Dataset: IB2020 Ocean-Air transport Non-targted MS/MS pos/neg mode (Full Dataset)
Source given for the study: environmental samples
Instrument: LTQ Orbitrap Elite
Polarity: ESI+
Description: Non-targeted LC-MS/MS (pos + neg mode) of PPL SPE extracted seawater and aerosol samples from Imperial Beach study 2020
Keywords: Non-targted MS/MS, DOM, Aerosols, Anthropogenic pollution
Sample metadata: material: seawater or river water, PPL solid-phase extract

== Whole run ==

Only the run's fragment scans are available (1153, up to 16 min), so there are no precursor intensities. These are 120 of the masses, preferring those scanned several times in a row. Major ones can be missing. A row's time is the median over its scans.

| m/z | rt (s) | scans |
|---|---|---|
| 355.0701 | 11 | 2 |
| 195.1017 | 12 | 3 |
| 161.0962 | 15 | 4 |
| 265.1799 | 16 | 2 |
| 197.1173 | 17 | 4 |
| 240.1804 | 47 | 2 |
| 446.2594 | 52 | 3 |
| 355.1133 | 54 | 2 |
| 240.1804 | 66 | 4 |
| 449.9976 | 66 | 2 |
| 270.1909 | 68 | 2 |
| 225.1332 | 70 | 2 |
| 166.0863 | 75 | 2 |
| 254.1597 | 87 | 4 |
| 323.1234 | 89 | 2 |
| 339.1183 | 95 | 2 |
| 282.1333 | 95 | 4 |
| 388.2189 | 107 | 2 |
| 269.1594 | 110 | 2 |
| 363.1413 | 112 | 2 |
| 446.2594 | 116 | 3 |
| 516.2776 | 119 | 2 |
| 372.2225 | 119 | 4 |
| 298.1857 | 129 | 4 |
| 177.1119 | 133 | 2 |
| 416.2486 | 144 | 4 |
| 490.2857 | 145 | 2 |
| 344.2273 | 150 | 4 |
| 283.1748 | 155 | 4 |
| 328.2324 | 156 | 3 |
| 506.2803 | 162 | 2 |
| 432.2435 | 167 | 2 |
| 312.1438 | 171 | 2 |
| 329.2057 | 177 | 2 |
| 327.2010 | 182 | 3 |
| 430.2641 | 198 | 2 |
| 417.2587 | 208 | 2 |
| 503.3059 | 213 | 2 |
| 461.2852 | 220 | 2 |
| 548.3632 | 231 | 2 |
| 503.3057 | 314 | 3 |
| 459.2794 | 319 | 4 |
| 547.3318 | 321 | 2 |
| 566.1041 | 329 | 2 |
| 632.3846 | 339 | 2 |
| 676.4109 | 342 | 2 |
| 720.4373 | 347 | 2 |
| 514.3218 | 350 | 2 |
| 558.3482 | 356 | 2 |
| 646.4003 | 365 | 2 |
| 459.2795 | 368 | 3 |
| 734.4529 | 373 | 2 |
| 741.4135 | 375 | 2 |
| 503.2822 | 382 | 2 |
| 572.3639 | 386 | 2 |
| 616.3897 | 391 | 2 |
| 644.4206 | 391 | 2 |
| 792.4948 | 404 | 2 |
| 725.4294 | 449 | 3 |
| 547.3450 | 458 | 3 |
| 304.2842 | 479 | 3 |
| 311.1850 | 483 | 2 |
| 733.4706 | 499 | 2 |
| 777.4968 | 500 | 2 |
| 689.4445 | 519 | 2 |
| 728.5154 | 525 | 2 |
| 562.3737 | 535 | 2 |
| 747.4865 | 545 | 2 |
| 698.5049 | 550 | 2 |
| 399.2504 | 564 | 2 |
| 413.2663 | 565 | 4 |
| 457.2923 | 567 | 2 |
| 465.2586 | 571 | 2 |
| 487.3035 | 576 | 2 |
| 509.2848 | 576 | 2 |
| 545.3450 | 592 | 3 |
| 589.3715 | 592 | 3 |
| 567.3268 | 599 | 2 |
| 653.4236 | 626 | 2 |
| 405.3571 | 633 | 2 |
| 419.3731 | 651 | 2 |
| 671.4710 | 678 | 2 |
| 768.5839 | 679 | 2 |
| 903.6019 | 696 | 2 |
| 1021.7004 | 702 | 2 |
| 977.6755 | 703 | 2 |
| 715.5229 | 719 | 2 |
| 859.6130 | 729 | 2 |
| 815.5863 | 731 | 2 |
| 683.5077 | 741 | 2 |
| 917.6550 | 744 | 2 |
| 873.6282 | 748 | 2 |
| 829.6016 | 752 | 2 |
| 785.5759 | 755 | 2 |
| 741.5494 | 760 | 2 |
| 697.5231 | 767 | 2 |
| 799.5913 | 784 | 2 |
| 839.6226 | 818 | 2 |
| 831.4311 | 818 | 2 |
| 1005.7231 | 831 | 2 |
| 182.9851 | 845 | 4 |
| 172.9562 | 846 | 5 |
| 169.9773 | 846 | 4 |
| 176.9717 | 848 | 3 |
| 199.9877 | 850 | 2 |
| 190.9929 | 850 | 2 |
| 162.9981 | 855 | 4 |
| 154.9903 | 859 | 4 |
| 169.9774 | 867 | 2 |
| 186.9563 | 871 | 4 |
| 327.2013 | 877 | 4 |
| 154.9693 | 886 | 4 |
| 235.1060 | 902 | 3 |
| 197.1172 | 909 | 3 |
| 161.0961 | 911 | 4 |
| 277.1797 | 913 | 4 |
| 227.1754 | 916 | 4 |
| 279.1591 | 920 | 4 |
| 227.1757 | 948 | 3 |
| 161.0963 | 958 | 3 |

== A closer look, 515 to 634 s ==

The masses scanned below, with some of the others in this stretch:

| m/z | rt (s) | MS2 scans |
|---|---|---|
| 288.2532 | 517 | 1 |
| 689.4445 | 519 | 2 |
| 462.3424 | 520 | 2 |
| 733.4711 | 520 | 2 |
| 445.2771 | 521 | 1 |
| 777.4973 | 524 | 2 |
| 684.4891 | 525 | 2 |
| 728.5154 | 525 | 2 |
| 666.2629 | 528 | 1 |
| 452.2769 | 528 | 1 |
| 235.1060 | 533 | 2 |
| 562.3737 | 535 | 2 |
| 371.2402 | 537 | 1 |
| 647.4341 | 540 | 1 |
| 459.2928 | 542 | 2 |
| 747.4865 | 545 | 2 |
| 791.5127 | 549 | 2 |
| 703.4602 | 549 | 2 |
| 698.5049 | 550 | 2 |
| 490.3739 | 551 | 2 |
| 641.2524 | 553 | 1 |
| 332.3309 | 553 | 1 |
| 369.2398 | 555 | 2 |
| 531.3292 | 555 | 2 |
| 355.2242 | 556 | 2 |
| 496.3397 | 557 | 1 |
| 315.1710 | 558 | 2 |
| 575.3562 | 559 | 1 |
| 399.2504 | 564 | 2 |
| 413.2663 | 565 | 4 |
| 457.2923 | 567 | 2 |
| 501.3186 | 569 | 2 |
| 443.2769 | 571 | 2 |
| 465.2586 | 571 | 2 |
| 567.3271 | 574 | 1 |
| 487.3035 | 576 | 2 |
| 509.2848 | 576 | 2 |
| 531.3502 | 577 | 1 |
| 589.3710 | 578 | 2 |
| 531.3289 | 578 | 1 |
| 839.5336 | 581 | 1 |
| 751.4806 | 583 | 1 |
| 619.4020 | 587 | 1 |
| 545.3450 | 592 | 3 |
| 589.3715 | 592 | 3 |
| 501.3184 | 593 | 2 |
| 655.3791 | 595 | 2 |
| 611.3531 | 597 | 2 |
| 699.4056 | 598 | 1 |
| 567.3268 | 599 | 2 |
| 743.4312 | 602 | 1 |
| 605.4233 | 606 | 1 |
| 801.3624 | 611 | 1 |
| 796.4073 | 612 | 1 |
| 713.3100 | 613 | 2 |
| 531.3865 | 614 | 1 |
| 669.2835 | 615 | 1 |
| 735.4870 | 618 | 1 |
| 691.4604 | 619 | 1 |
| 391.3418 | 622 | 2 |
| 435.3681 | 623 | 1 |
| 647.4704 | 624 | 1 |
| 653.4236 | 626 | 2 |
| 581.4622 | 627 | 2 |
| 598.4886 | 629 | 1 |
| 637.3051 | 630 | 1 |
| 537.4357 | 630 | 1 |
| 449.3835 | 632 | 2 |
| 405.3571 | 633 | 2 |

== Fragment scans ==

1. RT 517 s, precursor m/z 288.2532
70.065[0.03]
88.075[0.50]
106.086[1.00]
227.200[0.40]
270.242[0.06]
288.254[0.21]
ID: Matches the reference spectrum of Lauryl diethanolamide. Formula C16H33NO3, ion [M+H]+, structure CCCCCCCCCCCC(=O)N(CCO)CCO. The spectrum does not place double bonds or branches.
Peak formulas, by exact mass:
- 288.254 = C16H34NO3+ precursor
- 270.242 = C16H32NO2+ (loss of H2O)
- 227.200 = C14H27O2+ (loss of C2H7NO)
- 106.086 = C4H12NO2+
- 88.075 = C4H10NO+
- 70.065 = C4H8N+

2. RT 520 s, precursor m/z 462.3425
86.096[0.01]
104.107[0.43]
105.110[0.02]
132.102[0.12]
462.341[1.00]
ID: [M+H]+ of C24H47NO7; a weak lead is LDGCC 14:0, CCCCCCCCCCCCCC(=O)OCC(O)COC(OCC[N+](C)(C)C)C(=O)[O-] or something close to it. (p = 0.63).
Peak formulas, by exact mass:
- 462.341 = C24H48NO7+ precursor
- 132.102 = C6H14NO2+
- 104.107 = C5H14NO+

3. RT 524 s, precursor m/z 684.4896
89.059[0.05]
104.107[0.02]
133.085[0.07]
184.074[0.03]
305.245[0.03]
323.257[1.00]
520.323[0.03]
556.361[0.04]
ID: Small ions: 89.059 C4H9O2+. No confident formula. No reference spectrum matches.

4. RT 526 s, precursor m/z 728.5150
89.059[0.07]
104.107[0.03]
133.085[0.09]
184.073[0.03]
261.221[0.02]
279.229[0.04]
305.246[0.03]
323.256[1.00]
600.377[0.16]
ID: Small ions: 89.059 C4H9O2+. No confident formula. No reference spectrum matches.

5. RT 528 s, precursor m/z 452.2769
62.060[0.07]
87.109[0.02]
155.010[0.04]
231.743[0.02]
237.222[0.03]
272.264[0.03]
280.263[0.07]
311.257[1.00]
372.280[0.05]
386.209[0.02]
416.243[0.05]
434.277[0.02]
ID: Fragments are those of a lysophosphatidylethanolamine. Mass fits LPE 16:1, C21H42NO7P, as [M+H]+. Double-bond position and branching are not determined.
Peak formulas, by exact mass:
- 311.257 = C19H35O3+
- 280.263 = C18H34NO+
- 62.060 = C2H8NO+

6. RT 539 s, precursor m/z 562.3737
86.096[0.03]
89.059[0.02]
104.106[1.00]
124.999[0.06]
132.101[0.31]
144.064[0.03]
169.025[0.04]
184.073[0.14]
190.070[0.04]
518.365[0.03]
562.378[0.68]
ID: Small ions: 132.101 C6H14NO2+, 104.106 C5H14NO+. Commonly read as 104.106 (choline), though other structures fit. No confident formula. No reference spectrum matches.

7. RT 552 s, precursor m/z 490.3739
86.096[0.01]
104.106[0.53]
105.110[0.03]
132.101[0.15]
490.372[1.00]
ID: Likely LDGCC 16:0, CCCCCCCCCCCCCCCC(=O)OCC(O)COC(OCC[N+](C)(C)C)C(=O)[O-] or a close isomer (C26H51NO7, [M+H]+). (p = 0.84).
Peak formulas, by exact mass:
- 490.372 = C26H52NO7+ precursor
- 132.101 = C6H14NO2+
- 104.106 = C5H14NO+

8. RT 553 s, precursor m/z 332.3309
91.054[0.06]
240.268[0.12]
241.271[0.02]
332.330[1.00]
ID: Benzyl-dimethyl-tetradecylammonium, CCCCCCCCCCCCCC[N+](C)(C)Cc1ccccc1 or a close isomer (C23H42N, [M]+). (p = 0.97). Class: Benzene and substituted derivatives.
Peak formulas, by exact mass:
- 332.330 = C23H42N+ precursor
- 240.268 = C16H34N+ (loss of C7H8)
- 91.054 = C7H7+

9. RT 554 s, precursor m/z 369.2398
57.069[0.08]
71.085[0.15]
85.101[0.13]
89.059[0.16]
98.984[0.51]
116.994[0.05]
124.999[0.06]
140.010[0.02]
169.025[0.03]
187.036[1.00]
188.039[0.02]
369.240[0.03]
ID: C17H38O6P+; most likely C17H37O6P as [M+H]+. No structure assigned. (p = 0.93). Class: Organic phosphoric acids and derivatives.
Peak formulas, by exact mass:
- 369.240 = C17H38O6P+ precursor
- 187.036 = C4H12O6P+
- 124.999 = C2H6O4P+
- 98.984 = H4O4P+
- 89.059 = C4H9O2+
- 85.101 = C6H13+
- 71.085 = C5H11+
- 57.069 = C4H9+
Structure candidates for C17H37O6P [M+H]+, most likely first:
- 2-(2-tridecoxyethoxy)ethyl dihydrogen phosphate, CCCCCCCCCCCCCOCCOCCOP(=O)(O)O, p=0.23
- 2-[2-(11-methyldodecoxy)ethoxy]ethyl dihydrogen phosphate, CC(C)CCCCCCCCCCOCCOCCOP(=O)(O)O, p=0.13
- something else, p=0.64

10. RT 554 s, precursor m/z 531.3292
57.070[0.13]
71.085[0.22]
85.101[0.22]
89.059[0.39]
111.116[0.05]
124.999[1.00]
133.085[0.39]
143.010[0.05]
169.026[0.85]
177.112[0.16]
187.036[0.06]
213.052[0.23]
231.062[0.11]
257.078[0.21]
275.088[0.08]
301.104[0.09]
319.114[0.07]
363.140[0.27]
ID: C24H52O10P+; most likely C24H51O10P as [M+H]+. No structure assigned. (p = 0.97). Class: Organic phosphoric acids and derivatives.
Peak formulas, by exact mass:
- 363.140 = C12H28O10P+
- 319.114 = C10H24O9P+
- 301.104 = C10H22O8P+
- 275.088 = C8H20O8P+
- 257.078 = C8H18O7P+
- 231.062 = C6H16O7P+
- 213.052 = C6H14O6P+
- 187.036 = C4H12O6P+
- 177.112 = C8H17O4+
- 169.026 = C4H10O5P+
- 143.010 = C2H8O5P+
- 124.999 = C2H6O4P+
- 111.116 = C8H15+
- 89.059 = C4H9O2+
- 85.101 = C6H13+
- 71.085 = C5H11+
- 57.070 = C4H9+
Structure candidates for C24H51O10P [M+H]+, most likely first:
- CCCCCCCCCCCCOCCOCCOCCOCCOCCOCCOP(=O)(O)O (in silico), p=0.21
- something else, p=0.79

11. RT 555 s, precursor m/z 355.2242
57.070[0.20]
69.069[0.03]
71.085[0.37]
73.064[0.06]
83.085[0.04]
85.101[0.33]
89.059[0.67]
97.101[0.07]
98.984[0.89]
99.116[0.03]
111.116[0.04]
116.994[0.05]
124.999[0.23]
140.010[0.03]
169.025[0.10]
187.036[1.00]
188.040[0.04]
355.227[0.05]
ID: C16H36O6P+; most likely C16H35O6P as [M+H]+. No structure assigned. (p = 0.99).
Peak formulas, by exact mass:
- 355.227 = C16H36O6P+ precursor
- 187.036 = C4H12O6P+
- 169.025 = C4H10O5P+
- 124.999 = C2H6O4P+
- 98.984 = H4O4P+
- 97.101 = C7H13+
- 89.059 = C4H9O2+
- 85.101 = C6H13+
- 73.064 = C4H9O+
- 71.085 = C5H11+
- 57.070 = C4H9+
Structure candidates for C16H35O6P [M+H]+, most likely first:
- 2-(2-dodecoxyethoxy)ethyl dihydrogen phosphate, CCCCCCCCCCCCOCCOCCOP(=O)(O)O, p=0.46
- something else, p=0.54

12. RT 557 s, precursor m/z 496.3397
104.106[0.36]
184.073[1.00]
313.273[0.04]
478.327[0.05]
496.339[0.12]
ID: Fragments are those of a lysophosphatidylcholine. Mass fits LPC 16:0, C24H50NO7P, as [M+H]+.
Peak formulas, by exact mass:
- 496.339 = C24H51NO7P+ precursor
- 478.327 = C24H49NO6P+ (loss of H2O)
- 313.273 = C19H37O3+
- 184.073 = C5H15NO4P+
- 104.106 = C5H14NO+

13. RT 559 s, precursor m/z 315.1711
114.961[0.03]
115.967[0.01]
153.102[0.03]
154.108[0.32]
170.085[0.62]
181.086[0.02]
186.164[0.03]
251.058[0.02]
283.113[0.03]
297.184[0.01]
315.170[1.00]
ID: Small ions: 154.108 C6H12N5+, 153.102 C8H13N2O+. No confident formula. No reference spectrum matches.

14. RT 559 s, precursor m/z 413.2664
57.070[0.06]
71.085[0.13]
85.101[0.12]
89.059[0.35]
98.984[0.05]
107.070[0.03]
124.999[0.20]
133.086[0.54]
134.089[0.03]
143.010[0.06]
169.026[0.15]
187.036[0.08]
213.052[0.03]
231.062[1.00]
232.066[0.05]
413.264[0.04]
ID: [M+H]+ of C19H41O7P; a weak lead is 2-[2-(2-tridecoxyethoxy)ethoxy]ethyl dihydrogen phosphate, CCCCCCCCCCCCCOCCOCCOCCOP(=O)(O)O or something close to it. (p = 0.51). Class: Organic phosphoric acids and derivatives.
Peak formulas, by exact mass:
- 413.264 = C19H42O7P+ precursor
- 231.062 = C6H16O7P+
- 187.036 = C4H12O6P+
- 169.026 = C4H10O5P+
- 143.010 = C2H8O5P+
- 124.999 = C2H6O4P+
- 98.984 = H4O4P+
- 89.059 = C4H9O2+
- 85.101 = C6H13+
- 71.085 = C5H11+
- 57.070 = C4H9+
Structure candidates for C19H41O7P [M+H]+, most likely first:
- 2-[2-(2-tridecoxyethoxy)ethoxy]ethyl dihydrogen phosphate, CCCCCCCCCCCCCOCCOCCOCCOP(=O)(O)O, p=0.37
- CC(C)CCCCCCCCCCOCCOCCOCCOP(=O)(O)O, p=0.23
- CCCCCCCCCCCCCOP(=O)(O)OCCOCCOCCO, p=0.03
- something else, p=0.37

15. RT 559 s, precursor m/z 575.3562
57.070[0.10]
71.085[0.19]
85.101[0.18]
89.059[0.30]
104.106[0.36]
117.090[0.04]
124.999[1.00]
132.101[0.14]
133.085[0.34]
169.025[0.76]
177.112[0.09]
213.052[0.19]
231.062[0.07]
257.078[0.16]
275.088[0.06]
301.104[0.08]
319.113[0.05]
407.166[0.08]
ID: Small ions: 132.101 C6H14NO2+, 104.106 C5H14NO+, 89.059 C4H9O2+, 85.101 C6H13+, 71.085 C5H11+, 57.070 C4H9+. Commonly read as 104.106 (choline), 89.059 (polyethylene glycol unit), though other structures fit. No confident formula. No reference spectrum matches.

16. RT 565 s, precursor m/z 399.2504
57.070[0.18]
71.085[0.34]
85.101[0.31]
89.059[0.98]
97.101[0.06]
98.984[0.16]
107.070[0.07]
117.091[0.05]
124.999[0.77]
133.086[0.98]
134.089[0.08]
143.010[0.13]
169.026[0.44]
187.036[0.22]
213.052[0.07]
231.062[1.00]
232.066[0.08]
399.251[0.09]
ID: [M+H]+ of C18H39O7P; a weak lead is 2-[2-(2-dodecoxyethoxy)ethoxy]ethyl dihydrogen phosphate, CCCCCCCCCCCCOCCOCCOCCOP(=O)(O)O or something close to it. (p = 0.51). Class: Organic phosphoric acids and derivatives.
Peak formulas, by exact mass:
- 399.251 = C18H40O7P+ precursor
- 231.062 = C6H16O7P+
- 213.052 = C6H14O6P+
- 187.036 = C4H12O6P+
- 169.026 = C4H10O5P+
- 143.010 = C2H8O5P+
- 124.999 = C2H6O4P+
- 117.091 = C6H13O2+
- 107.070 = C4H11O3+
- 98.984 = H4O4P+
- 97.101 = C7H13+
- 89.059 = C4H9O2+
- 85.101 = C6H13+
- 71.085 = C5H11+
- 57.070 = C4H9+
Structure candidates for C18H39O7P [M+H]+, most likely first:
- 2-[2-(2-dodecoxyethoxy)ethoxy]ethyl dihydrogen phosphate, CCCCCCCCCCCCOCCOCCOCCOP(=O)(O)O, p=0.39
- something else, p=0.61

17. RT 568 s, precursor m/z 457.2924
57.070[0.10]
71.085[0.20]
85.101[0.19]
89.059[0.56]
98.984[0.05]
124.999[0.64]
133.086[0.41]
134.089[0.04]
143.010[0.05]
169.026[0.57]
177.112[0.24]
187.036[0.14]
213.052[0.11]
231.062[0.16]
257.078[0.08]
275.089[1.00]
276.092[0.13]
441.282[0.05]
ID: [M+H]+ of C21H45O8P; a weak lead is CCCCCCCCCCCCCOCCOCCOCCOCCOP(=O)(O)O or something close to it. (p = 0.51).
Peak formulas, by exact mass:
- 275.089 = C8H20O8P+
- 257.078 = C8H18O7P+
- 231.062 = C6H16O7P+
- 213.052 = C6H14O6P+
- 187.036 = C4H12O6P+
- 177.112 = C8H17O4+
- 169.026 = C4H10O5P+
- 143.010 = C2H8O5P+
- 124.999 = C2H6O4P+
- 98.984 = H4O4P+
- 89.059 = C4H9O2+
- 85.101 = C6H13+
- 71.085 = C5H11+
- 57.070 = C4H9+
Structure candidates for C21H45O8P [M+H]+, most likely first:
- CCCCCCCCCCCCCOCCOCCOCCOCCOP(=O)(O)O, p=0.32
- CC(C)CCCCCCCCCCOCCOCCOCCOCCOP(=O)(O)O (in silico), p=0.03
- something else, p=0.65

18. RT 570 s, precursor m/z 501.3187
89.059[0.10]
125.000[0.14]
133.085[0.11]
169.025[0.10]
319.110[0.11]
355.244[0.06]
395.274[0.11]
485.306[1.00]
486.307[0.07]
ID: Composition C23H50O9P+; not identified further. This scan alone may not settle the call.

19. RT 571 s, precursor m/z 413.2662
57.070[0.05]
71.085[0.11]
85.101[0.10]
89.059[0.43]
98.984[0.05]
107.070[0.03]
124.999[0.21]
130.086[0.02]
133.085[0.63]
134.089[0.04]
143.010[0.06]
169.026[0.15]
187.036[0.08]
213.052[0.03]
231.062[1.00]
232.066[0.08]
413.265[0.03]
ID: [M+H]+ of C19H41O7P; a weak lead is 2-[2-(2-tridecoxyethoxy)ethoxy]ethyl dihydrogen phosphate, CCCCCCCCCCCCCOCCOCCOCCOP(=O)(O)O or something close to it. (p = 0.51). Class: Organic phosphoric acids and derivatives.
Peak formulas, by exact mass:
- 413.265 = C19H42O7P+ precursor
- 231.062 = C6H16O7P+
- 187.036 = C4H12O6P+
- 169.026 = C4H10O5P+
- 143.010 = C2H8O5P+
- 124.999 = C2H6O4P+
- 98.984 = H4O4P+
- 89.059 = C4H9O2+
- 85.101 = C6H13+
- 71.085 = C5H11+
- 57.070 = C4H9+
Structure candidates for C19H41O7P [M+H]+, most likely first:
- 2-[2-(2-tridecoxyethoxy)ethoxy]ethyl dihydrogen phosphate, CCCCCCCCCCCCCOCCOCCOCCOP(=O)(O)O, p=0.37
- CC(C)CCCCCCCCCCOCCOCCOCCOP(=O)(O)O, p=0.23
- CCCCCCCCCCCCCOP(=O)(O)OCCOCCOCCO, p=0.03
- something else, p=0.37

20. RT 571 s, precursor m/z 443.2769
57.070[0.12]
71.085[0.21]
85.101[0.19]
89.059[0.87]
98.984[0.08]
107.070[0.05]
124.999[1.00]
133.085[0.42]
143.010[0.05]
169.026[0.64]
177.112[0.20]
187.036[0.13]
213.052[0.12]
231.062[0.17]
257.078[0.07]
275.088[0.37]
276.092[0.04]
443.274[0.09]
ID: [M+H]+ of C20H43O8P; a weak lead is CCCCCCCCCCCCOCCOCCOCCOCCOP(=O)(O)O or something close to it. (p = 0.65). Class: Organic phosphoric acids and derivatives.
Peak formulas, by exact mass:
- 443.274 = C20H44O8P+ precursor
- 275.088 = C8H20O8P+
- 257.078 = C8H18O7P+
- 231.062 = C6H16O7P+
- 213.052 = C6H14O6P+
- 187.036 = C4H12O6P+
- 177.112 = C8H17O4+
- 169.026 = C4H10O5P+
- 143.010 = C2H8O5P+
- 124.999 = C2H6O4P+
- 107.070 = C4H11O3+
- 98.984 = H4O4P+
- 89.059 = C4H9O2+
- 85.101 = C6H13+
- 71.085 = C5H11+
- 57.070 = C4H9+

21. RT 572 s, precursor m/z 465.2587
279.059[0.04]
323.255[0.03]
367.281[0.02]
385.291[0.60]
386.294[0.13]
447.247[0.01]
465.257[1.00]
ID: Appears at about the same time as scan 20, and the two masses fit one molecule, C20H43O8P, as [M+H]+ there and [M+Na]+ here. Likely CCCCCCCCCCCCOCCOCCOCCOCCOP(=O)(O)O or a close isomer (C20H43O8P, [M+Na]+). (p = 0.72). Class: Organic phosphoric acids and derivatives.
Peak formulas, by exact mass:
- 465.257 = C20H43NaO8P+ precursor
- 385.291 = C20H42NaO5+ (loss of HPO3)
- 323.255 = C18H36NaO3+
- 279.059 = C8H17NaO7P+

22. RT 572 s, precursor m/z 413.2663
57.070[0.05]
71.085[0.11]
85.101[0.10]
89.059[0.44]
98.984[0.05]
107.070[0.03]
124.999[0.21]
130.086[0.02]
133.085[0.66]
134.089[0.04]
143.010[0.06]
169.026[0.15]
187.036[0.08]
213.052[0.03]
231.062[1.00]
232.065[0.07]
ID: [M+H]+ of C19H41O7P; a weak lead is 2-[2-(2-tridecoxyethoxy)ethoxy]ethyl dihydrogen phosphate, CCCCCCCCCCCCCOCCOCCOCCOP(=O)(O)O or something close to it. (p = 0.51). Class: Organic phosphoric acids and derivatives.
Peak formulas, by exact mass:
- 231.062 = C6H16O7P+
- 187.036 = C4H12O6P+
- 169.026 = C4H10O5P+
- 143.010 = C2H8O5P+
- 124.999 = C2H6O4P+
- 98.984 = H4O4P+
- 89.059 = C4H9O2+
- 85.101 = C6H13+
- 71.085 = C5H11+
- 57.070 = C4H9+
Structure candidates for C19H41O7P [M+H]+, most likely first:
- 2-[2-(2-tridecoxyethoxy)ethoxy]ethyl dihydrogen phosphate, CCCCCCCCCCCCCOCCOCCOCCOP(=O)(O)O, p=0.37
- CC(C)CCCCCCCCCCOCCOCCOCCOP(=O)(O)O, p=0.23
- CCCCCCCCCCCCCOP(=O)(O)OCCOCCOCCO, p=0.03
- something else, p=0.37

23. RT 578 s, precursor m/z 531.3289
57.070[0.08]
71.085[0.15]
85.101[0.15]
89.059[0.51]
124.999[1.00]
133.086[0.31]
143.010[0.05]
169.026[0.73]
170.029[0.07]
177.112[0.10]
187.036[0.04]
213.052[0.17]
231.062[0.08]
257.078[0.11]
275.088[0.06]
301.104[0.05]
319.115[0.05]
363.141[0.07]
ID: C24H52O10P+; most likely C24H51O10P as [M+H]+. No structure assigned. (p = 0.97). Class: Organic phosphoric acids and derivatives.
Peak formulas, by exact mass:
- 363.141 = C12H28O10P+
- 301.104 = C10H22O8P+
- 275.088 = C8H20O8P+
- 257.078 = C8H18O7P+
- 231.062 = C6H16O7P+
- 213.052 = C6H14O6P+
- 187.036 = C4H12O6P+
- 177.112 = C8H17O4+
- 169.026 = C4H10O5P+
- 143.010 = C2H8O5P+
- 124.999 = C2H6O4P+
- 89.059 = C4H9O2+
- 85.101 = C6H13+
- 71.085 = C5H11+
- 57.070 = C4H9+
Structure candidates for C24H51O10P [M+H]+, most likely first:
- CCCCCCCCCCCCOCCOCCOCCOCCOCCOCCOP(=O)(O)O (in silico), p=0.21
- something else, p=0.79

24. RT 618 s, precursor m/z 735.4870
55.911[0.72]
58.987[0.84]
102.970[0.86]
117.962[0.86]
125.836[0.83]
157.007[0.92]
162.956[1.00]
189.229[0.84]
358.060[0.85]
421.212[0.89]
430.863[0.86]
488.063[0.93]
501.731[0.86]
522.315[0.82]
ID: Ion formula probably C36H72NaO13+. Another ion of the same compound would help confirm this.

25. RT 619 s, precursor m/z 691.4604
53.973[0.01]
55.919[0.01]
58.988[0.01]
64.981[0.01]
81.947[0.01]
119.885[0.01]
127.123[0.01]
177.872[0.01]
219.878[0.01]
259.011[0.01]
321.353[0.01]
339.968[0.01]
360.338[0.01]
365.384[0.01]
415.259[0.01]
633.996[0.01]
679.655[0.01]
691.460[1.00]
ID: Ion formula probably C34H68NaO12+. Another ion of the same compound would help confirm this.

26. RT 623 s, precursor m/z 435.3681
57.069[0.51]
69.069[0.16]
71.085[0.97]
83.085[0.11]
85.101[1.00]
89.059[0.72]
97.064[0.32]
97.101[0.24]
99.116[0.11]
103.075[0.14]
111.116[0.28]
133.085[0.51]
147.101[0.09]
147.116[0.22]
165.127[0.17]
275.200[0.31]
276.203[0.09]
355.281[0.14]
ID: Ion formula probably C24H51O6+. (p = 0.65).
Peak formulas, by exact mass:
- 165.127 = C11H17O+
- 147.116 = C11H15+
- 147.101 = C7H15O3+
- 111.116 = C8H15+
- 103.075 = C5H11O2+
- 99.116 = C7H15+
- 97.101 = C7H13+
- 97.064 = C6H9O+
- 85.101 = C6H13+
- 83.085 = C6H11+
- 71.085 = C5H11+
- 69.069 = C5H9+
- 57.069 = C4H9+
Structure candidates for C24H50O6 [M+H]+, most likely first:
- CCCCCCCCCCCCCCOCCOCCOCCOCCOCCO, p=0.23
- CCCCCCCCCCCCOCC(C)OCC(C)OCCOCCOCCO, p=0.06
- CCCCCCCCCCCCCOCC(C)OCCOCCOCCOCCO (in silico), p=0.04
- something else, p=0.67

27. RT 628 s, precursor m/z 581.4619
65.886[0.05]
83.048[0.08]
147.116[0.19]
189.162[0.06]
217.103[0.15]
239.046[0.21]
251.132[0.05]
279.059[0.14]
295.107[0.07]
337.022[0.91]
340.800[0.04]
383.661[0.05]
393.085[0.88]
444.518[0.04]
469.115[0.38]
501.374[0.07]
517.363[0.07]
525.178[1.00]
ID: Ion formula probably C31H65O9+. This scan alone may not settle the call. Much of the strong signal is not assigned to this ion.

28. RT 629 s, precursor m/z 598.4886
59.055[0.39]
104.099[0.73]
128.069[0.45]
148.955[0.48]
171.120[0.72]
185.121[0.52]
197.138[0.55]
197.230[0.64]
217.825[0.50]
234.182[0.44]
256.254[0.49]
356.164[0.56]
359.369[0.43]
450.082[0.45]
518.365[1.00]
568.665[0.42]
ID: Composition C31H68NO9+; not identified further. This scan alone may not settle the call.

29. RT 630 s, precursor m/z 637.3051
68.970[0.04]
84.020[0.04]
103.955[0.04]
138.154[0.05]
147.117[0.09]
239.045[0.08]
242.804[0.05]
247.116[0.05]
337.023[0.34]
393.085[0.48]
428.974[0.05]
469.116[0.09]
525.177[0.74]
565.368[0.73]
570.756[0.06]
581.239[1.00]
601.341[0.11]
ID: Tentatively CC(C)(C)c1ccc(OP2(=O)OCC3(CO2)COP(=O)(Oc2ccc(C(C)(C)C)cc2C(C)(C)C)OC3)c(C(C)(C)C)c1 (C33H50O8P2, [M+H]+). This scan alone may not settle the call. (p = 0.60).
Peak formulas, by exact mass:
- 581.239 = C29H43O8P2+ (loss of C4H8)
- 525.177 = C25H35O8P2+
- 469.116 = C21H27O8P2+
- 393.085 = C15H23O8P2+
- 337.023 = C11H15O8P2+
- 239.045 = C11H12O4P+
- 147.117 = C11H15+
Structure candidates for C33H50O8P2 [M+H]+, most likely first:
- CC(C)(C)c1ccc(OP2(=O)OCC3(CO2)COP(=O)(Oc2ccc(C(C)(C)C)cc2C(C)(C)C)OC3)c(C(C)(C)C)c1, p=0.60
- something else, p=0.40

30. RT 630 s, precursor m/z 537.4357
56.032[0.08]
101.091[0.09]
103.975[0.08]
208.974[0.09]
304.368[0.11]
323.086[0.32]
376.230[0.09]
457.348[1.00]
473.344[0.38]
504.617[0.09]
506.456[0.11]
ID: Composition C29H61O8+; not identified further. This scan alone may not settle the call.

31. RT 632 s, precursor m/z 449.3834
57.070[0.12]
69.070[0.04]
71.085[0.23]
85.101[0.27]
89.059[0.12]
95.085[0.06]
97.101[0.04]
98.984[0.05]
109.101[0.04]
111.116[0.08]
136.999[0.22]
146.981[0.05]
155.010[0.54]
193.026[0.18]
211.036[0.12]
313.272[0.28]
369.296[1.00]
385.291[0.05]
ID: Ion formula probably C25H53O6+. This scan alone may not settle the call.

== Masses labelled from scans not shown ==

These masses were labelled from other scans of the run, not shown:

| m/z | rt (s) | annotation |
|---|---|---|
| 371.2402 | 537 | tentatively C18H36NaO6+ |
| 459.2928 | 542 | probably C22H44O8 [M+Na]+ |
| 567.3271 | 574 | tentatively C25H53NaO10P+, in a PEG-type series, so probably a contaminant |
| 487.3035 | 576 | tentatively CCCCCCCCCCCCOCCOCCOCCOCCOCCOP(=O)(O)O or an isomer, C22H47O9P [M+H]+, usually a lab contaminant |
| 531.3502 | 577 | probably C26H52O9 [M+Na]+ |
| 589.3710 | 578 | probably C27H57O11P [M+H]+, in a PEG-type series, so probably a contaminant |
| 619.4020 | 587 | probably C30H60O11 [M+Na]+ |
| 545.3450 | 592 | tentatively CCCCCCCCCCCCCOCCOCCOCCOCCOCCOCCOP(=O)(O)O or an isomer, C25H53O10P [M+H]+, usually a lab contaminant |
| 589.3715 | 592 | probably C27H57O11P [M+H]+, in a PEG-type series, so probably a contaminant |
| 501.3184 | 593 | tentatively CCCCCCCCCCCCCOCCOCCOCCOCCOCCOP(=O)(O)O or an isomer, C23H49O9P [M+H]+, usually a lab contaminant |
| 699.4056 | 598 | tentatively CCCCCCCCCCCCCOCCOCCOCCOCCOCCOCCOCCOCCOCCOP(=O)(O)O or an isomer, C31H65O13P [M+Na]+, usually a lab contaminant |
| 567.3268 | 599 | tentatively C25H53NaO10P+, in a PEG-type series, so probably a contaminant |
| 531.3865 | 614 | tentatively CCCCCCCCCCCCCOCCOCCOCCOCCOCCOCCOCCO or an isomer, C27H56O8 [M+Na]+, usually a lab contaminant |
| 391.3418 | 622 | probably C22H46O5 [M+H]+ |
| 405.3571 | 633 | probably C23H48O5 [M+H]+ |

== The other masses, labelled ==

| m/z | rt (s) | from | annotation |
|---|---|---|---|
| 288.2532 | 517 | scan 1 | putatively Lauryl diethanolamide or an isomer, C16H33NO3 [M+H]+, usually a lab contaminant |
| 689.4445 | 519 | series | probably a PEG-type polymer or detergent, one of a series with steps of C2H4O |
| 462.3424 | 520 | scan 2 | tentatively LDGCC 14:0 or an isomer, C24H47NO7 [M+H]+ |
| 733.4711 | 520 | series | probably a PEG-type polymer or detergent, one of a series with steps of C2H4O |
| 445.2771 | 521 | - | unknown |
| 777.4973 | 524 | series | probably a PEG-type polymer or detergent, one of a series with steps of C2H4O |
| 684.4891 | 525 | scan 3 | unknown |
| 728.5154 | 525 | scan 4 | unknown |
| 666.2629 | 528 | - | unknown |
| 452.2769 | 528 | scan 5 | LPE 16:1, C21H42NO7P [M+H]+ |
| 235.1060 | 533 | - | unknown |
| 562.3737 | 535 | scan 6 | unknown |
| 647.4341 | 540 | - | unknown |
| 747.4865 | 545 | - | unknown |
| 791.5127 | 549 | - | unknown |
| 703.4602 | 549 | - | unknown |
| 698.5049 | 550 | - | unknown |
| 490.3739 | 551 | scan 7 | likely LDGCC 16:0 or an isomer, C26H51NO7 [M+H]+ |
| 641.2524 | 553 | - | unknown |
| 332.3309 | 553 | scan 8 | Benzyl-dimethyl-tetradecylammonium or an isomer, C23H42N [M]+, usually a lab contaminant |
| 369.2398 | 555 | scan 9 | probably C17H37O6P [M+H]+, in a PEG-type series, so probably a contaminant |
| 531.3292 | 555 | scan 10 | probably C24H51O10P [M+H]+, in a PEG-type series, so probably a contaminant |
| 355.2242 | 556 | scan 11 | probably C16H35O6P [M+H]+, in a PEG-type series, so probably a contaminant |
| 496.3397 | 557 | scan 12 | LPC 16:0, C24H50NO7P [M+H]+ |
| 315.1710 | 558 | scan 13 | unknown |
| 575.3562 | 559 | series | probably a PEG-type polymer or detergent, one of a series with steps of C2H4O |
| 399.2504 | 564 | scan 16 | tentatively 2-[2-(2-dodecoxyethoxy)ethoxy]ethyl dihydrogen phosphate or an isomer, C18H39O7P [M+H]+, usually a lab contaminant |
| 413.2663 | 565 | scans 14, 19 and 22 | tentatively 2-[2-(2-tridecoxyethoxy)ethoxy]ethyl dihydrogen phosphate or an isomer, C19H41O7P [M+H]+, usually a lab contaminant |
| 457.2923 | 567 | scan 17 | tentatively CCCCCCCCCCCCCOCCOCCOCCOCCOP(=O)(O)O or an isomer, C21H45O8P [M+H]+, usually a lab contaminant |
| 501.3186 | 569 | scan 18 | probably C23H50O9P+, in a PEG-type series, so probably a contaminant |
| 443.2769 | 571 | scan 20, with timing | probably [M+H]+ of the molecule that gives 465.2586 (likely CCCCCCCCCCCCOCCOCCOCCOCCOP(=O)(O)O or an isomer), usually a lab contaminant |
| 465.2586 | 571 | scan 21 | likely CCCCCCCCCCCCOCCOCCOCCOCCOP(=O)(O)O or an isomer, C20H43O8P [M+Na]+, usually a lab contaminant |
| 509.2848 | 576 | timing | probably [M+Na]+ of the molecule that gives 487.3035 (tentatively CCCCCCCCCCCCOCCOCCOCCOCCOCCOP(=O)(O)O or an isomer), usually a lab contaminant |
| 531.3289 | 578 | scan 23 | probably C24H51O10P [M+H]+, in a PEG-type series, so probably a contaminant |
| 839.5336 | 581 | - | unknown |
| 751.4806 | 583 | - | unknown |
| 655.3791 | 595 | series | probably a PEG-type polymer or detergent, one of a series with steps of C2H4O |
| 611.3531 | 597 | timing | probably [M+Na]+ of the molecule that gives 589.3715 (C27H57O11P), in a PEG-type series, so probably a contaminant |
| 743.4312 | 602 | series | probably a PEG-type polymer or detergent, one of a series with steps of C2H4O |
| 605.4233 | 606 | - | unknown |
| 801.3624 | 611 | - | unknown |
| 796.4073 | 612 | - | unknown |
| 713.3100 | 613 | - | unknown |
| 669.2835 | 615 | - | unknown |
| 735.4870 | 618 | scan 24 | tentatively C36H72NaO13+ |
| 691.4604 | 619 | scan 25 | tentatively C34H68NaO12+ |
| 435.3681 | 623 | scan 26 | tentatively C24H51O6+ |
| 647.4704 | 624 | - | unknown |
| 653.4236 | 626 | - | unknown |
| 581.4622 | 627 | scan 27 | tentatively C31H65O9+ (the spectrum may be mixed) |
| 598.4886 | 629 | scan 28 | probably C31H68NO9+ |
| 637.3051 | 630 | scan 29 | tentatively CC(C)(C)c1ccc(OP2(=O)OCC3(CO2)COP(=O)(Oc2ccc(C(C)(C)C)cc2C(C)(C)C)OC3)c(C(C)(C)C)c1, C33H50O8P2 [M+H]+, usually a lab contaminant |
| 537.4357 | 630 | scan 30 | probably C29H61O8+ |
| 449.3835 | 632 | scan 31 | tentatively C25H53O6+ |

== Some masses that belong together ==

- At 571 s, 2 masses probably come from one molecule, likely CCCCCCCCCCCCOCCOCCOCCOCCOP(=O)(O)O or an isomer (C20H43O8P), usually a lab contaminant: 465.2586 [M+Na]+ and 443.2769 [M+H]+.
- At 576 s, 2 masses probably come from one molecule, tentatively CCCCCCCCCCCCOCCOCCOCCOCCOCCOP(=O)(O)O or an isomer (C22H47O9P), usually a lab contaminant: 487.3035 [M+H]+ and 509.2848 [M+Na]+.
- At 592 s, 2 masses probably come from one molecule, C27H57O11P, in a PEG-type series, so probably a contaminant: 589.3715 [M+H]+ and 611.3531 [M+Na]+.